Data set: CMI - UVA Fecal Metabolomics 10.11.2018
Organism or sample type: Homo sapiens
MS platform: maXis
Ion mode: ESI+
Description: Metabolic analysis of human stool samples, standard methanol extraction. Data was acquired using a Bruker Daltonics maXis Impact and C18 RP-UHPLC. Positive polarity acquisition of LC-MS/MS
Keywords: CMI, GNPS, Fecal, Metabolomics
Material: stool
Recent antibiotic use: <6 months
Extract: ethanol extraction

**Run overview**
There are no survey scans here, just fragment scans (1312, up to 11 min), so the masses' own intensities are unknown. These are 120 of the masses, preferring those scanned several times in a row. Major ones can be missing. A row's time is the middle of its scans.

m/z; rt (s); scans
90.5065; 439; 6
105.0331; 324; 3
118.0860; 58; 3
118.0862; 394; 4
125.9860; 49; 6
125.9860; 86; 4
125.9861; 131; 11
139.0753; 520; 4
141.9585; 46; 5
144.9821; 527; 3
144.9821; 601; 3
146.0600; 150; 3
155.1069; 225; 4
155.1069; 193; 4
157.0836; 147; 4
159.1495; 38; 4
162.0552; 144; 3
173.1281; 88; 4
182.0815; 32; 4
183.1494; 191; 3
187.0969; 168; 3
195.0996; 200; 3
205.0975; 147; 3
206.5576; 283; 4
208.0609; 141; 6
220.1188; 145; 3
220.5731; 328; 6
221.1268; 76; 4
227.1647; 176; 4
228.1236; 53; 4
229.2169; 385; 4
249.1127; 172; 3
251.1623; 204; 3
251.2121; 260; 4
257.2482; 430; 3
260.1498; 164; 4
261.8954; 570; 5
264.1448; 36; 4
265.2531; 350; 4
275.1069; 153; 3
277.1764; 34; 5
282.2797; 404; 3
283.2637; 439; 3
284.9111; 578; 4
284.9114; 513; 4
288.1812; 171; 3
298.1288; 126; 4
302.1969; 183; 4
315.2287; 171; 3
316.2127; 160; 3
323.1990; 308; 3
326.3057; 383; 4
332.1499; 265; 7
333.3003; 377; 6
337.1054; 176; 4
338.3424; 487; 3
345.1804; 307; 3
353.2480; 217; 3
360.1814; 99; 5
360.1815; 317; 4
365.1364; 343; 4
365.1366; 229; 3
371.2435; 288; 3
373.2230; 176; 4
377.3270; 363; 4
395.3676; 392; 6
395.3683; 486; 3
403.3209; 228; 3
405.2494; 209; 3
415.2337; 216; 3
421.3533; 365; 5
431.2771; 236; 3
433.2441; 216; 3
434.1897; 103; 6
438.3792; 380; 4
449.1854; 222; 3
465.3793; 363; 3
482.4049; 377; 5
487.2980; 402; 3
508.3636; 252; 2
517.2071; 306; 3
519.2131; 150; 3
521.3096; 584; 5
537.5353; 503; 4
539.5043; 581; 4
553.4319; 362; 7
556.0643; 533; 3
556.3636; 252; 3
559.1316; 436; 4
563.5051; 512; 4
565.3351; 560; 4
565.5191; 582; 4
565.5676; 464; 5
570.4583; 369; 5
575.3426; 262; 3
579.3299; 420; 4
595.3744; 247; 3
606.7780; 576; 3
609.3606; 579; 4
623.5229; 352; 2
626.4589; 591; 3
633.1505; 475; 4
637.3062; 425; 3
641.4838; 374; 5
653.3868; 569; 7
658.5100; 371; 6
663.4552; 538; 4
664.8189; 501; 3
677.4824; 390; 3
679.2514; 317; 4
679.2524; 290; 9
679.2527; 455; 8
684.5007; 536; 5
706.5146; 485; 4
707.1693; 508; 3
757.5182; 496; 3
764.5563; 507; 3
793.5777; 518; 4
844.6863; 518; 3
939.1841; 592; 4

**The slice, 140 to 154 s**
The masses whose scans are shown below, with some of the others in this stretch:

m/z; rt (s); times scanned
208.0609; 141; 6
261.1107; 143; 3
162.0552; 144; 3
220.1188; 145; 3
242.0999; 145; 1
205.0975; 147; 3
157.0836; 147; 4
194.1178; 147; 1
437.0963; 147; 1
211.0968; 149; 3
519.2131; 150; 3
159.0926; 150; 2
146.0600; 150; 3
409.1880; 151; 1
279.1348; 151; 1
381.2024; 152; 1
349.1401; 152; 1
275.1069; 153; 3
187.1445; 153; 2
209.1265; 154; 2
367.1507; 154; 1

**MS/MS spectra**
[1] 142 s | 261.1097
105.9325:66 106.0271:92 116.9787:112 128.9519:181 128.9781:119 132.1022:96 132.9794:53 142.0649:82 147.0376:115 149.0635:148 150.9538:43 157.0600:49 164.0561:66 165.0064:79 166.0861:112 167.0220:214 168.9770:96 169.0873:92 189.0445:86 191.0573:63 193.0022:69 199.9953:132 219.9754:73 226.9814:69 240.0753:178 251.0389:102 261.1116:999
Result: Fragments with one fitting formula: 142.0649 C10H8N+, 132.1022 C6H14NO2+.

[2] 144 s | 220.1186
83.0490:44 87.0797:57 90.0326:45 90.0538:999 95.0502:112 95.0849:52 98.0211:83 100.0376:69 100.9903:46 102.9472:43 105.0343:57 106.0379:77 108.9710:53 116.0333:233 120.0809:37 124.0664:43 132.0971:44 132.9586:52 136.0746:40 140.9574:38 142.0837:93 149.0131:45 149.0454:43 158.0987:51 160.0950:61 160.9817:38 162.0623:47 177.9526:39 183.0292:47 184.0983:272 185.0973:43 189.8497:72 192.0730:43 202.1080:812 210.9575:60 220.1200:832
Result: Neutral losses: H2O to 202.1080, 2 H2O to 184.0983.

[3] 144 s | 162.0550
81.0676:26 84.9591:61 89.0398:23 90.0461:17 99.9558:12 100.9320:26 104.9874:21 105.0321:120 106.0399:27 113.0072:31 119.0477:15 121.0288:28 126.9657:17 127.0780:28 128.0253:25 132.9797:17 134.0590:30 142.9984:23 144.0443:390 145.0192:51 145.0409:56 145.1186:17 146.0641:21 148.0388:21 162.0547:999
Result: The ion is C9H8NO2+. May be an in-source fragment. (p = 0.99).
Fragment ions:
  162.0547 = C9H8NO2+ (precursor)
  148.0388 = C8H6NO2+ loss of CH2
  144.0443 = C9H6NO+ loss of H2O
  121.0288 = C7H5O2+ loss of C2H3N

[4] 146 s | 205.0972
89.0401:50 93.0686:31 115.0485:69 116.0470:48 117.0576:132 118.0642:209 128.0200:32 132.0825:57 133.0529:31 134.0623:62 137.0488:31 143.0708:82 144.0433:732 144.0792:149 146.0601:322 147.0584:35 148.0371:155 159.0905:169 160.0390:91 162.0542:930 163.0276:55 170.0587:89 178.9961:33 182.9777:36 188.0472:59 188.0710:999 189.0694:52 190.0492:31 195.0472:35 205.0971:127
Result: C11H13N2O2+; most likely C11H12N2O2 as [M+H]+. No structure assigned. (p = 0.82).
Fragment ions:
  205.0971 = C11H13N2O2+ (precursor)
  188.0710 = C11H10NO2+ loss of NH3
  162.0542 = C9H8NO2+ loss of C2H5N
  160.0390 = C9H6NO2+ loss of C2H7N
  146.0601 = C9H8NO+ loss of C2H5NO
  118.0642 = C8H8N+ loss of C3H5NO2
  117.0576 = C8H7N+•

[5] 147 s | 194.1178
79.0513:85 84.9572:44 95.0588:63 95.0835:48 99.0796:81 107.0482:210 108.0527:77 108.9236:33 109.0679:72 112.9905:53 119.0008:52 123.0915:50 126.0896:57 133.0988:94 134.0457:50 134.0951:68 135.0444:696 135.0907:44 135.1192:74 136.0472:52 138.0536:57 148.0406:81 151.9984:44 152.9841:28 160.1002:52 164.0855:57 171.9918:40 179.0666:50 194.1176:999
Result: The ion is C11H16NO2+. (p = 0.99).
Fragment ions:
  194.1176 = C11H16NO2+ (precursor)
  135.0444 = C8H7O2+ loss of C3H9N
  107.0482 = C7H7O+ loss of C4H9NO
  99.0796 = C6H11O+ loss of C5H5NO

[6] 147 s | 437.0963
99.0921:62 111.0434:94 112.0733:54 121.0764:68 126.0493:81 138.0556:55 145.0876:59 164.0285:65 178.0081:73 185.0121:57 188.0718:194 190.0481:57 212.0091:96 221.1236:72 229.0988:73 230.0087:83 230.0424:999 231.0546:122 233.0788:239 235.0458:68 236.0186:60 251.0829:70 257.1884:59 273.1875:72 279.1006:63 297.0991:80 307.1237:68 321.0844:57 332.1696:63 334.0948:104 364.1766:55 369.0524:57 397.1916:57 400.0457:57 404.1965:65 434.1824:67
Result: C20H18N2NaO8+; most likely C10H9NO4 as [2M+Na]+. No structure assigned. Another ion of the same compound would help confirm this. (p = 0.76).
Fragment ions:
  334.0948 = C19H14N2O4+•
  321.0844 = C16H14N2NaO4+
  297.0991 = C18H14N2NaO+
  279.1006 = C18H15O3+
  236.0186 = C10H6NO6+
  235.0458 = C8H11O8+
  230.0424 = C10H9NNaO4+
  190.0481 = C8H9NNaO3+
  138.0556 = C7H8NO2+
  121.0764 = C7H9N2+
  111.0434 = C6H7O2+
  99.0921 = C5H11N2+

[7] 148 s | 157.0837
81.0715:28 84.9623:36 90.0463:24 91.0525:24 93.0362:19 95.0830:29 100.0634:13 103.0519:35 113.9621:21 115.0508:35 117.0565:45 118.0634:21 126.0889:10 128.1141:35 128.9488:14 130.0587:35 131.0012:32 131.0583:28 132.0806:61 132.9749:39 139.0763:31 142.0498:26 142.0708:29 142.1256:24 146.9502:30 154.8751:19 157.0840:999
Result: Neutral losses: 3 H2O to 103.0519. Fragments with one fitting formula: 115.0508 C4H7N2O2+.

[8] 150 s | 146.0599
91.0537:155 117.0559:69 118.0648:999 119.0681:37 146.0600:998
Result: The ion is C9H8NO+. A better scan would help confirm this. (p = 0.98).
Fragment ions:
  146.0600 = C9H8NO+ (precursor)
  118.0648 = C8H8N+ loss of CO
  91.0537 = C7H7+ loss of C2HNO

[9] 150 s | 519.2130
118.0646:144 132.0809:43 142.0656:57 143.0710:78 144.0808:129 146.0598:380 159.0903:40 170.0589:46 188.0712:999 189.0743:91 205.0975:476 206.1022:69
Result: Fragments with one fitting formula: 144.0808 C10H10N+, 142.0656 C10H8N+, 118.0646 C8H8N+.

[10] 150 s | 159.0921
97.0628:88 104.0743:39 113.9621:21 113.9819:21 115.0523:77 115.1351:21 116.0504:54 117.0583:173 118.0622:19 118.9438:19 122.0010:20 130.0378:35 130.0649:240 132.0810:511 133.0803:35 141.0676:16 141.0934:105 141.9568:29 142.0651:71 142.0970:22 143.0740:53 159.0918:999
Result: C10H11N2+; most likely C10H10N2 as [M+H]+. No structure assigned. A better scan would help confirm this. (p = 0.88).
Chance of each structure for C10H10N2 [M+H]+:
  1,2,3,4-tetrahydropyrrolo[2,3-b]indole, c1ccc2c3c([nH]c2c1)NCC3: 0.35
  3-(aziridin-2-yl)-1H-indole, c1ccc2c(C3CN3)c[nH]c2c1: 0.09
  2-(1H-indol-3-yl)ethanimine, N=CCc1c[nH]c2ccccc12: 0.06
  not listed: 0.50
Fragment ions:
  159.0918 = C10H11N2+ (precursor)
  142.0651 = C10H8N+ loss of NH3
  132.0810 = C9H10N+ loss of HCN
  130.0649 = C9H8N+ loss of CH3N
  117.0583 = C8H7N+•
  116.0504 = C8H6N+ loss of C2H5N

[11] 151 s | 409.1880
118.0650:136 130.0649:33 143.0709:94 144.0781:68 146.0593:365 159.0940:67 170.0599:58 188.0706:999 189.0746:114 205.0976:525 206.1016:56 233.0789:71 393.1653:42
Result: Comes out with scan 4, and together they fit one molecule, C11H12N2O2, as [M+H]+ there and [2M+H]+ here. That would make the ion C22H25N4O4+.
Fragment ions:
  205.0976 = C11H13N2O2+
  188.0706 = C11H10NO2+
  170.0599 = C11H8NO+
  146.0593 = C9H8NO+
  143.0709 = C7H11O3+
  118.0650 = C8H8N+

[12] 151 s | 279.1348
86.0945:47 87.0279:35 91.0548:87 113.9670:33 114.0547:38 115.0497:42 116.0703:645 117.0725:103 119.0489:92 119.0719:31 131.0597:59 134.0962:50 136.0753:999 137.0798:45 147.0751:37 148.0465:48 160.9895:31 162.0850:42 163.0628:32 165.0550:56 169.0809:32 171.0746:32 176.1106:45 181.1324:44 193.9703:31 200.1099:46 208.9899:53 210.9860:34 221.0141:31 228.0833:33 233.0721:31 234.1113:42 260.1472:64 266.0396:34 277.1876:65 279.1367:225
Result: Likely tyrosyl-proline, NC(Cc1ccc(O)cc1)C(=O)N1CCCC1C(=O)O or a close isomer (C14H18N2O4, [M+H]+). (p = 0.86).
Fragment ions:
  279.1367 = C14H19N2O4+ (precursor)
  165.0550 = C9H9O3+
  136.0753 = C8H10NO+
  134.0962 = C9H12N+
  131.0597 = C8H7N2+
  119.0489 = C8H7O+
  116.0703 = C5H10NO2+
  115.0497 = C4H7N2O2+
  91.0548 = C7H7+

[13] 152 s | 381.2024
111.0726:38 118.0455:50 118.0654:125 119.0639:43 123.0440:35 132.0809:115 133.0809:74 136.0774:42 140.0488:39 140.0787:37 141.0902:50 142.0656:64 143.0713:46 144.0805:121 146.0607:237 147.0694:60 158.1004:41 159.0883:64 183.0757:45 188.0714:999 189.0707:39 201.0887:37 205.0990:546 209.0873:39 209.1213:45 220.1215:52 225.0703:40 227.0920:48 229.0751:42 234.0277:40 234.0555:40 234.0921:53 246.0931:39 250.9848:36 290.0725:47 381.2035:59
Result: Fragments with one fitting formula: 144.0805 C10H10N+, 142.0656 C10H8N+, 132.0809 C9H10N+, 118.0654 C8H8N+.

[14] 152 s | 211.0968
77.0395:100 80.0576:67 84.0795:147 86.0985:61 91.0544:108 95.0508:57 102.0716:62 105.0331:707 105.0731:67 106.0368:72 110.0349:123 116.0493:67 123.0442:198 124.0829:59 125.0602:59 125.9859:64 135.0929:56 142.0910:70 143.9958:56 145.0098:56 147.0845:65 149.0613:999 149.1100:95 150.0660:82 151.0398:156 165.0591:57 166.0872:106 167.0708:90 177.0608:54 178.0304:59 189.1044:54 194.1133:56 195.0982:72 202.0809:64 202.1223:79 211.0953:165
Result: Fragments with one fitting formula: 167.0708 C9H11O3+, 125.0602 C7H9O2+, 123.0442 C7H7O2+, 116.0493 C8H6N+, 91.0544 C7H7+.

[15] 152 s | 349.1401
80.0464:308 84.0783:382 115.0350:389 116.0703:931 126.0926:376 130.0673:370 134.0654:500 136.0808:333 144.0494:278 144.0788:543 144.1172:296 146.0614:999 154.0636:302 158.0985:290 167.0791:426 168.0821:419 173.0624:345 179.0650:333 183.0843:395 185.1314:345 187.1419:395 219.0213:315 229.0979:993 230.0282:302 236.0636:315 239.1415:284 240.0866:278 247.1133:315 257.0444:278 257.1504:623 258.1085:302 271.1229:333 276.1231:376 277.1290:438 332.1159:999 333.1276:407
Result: Neutral losses: C8H13NO5 to 146.0614. Fragments with one fitting formula: 116.0703 C5H10NO2+.

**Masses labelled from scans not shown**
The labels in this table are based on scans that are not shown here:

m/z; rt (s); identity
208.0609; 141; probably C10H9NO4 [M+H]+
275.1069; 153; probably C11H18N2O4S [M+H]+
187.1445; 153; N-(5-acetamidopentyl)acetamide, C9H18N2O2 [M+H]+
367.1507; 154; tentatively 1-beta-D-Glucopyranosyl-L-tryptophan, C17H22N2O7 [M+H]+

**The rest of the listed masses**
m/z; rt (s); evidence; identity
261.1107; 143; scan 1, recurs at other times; unassigned (perhaps background, or a peak's tail)
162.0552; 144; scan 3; C9H8NO2+
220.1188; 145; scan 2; unassigned
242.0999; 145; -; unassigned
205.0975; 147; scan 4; probably C11H12N2O2 [M+H]+
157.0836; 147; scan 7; unassigned
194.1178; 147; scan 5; C11H16NO2+
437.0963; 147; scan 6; probably C10H9NO4 [2M+Na]+
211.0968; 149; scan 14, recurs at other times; unassigned (perhaps background, or a peak's tail)
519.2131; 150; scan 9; unassigned
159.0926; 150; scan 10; probably C10H10N2 [M+H]+
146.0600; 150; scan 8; probably C9H8NO+
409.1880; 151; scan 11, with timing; probably [2M+H]+ of the molecule that gives 205.0975 (C11H12N2O2)
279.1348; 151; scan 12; likely tyrosyl-proline or an isomer, C14H18N2O4 [M+H]+
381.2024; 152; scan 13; unassigned
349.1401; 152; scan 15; unassigned
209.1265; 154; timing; probably [M+Na]+ of the molecule that gives 187.1445 (N-(5-acetamidopentyl)acetamide)

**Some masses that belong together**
- At 147 s, 2 masses probably come from one molecule, C11H12N2O2: 205.0975 [M+H]+ and 409.1880 [2M+H]+.
- At 153 s, 2 masses probably come from one molecule, N-(5-acetamidopentyl)acetamide (C9H18N2O2): 187.1445 [M+H]+ and 209.1265 [M+Na]+.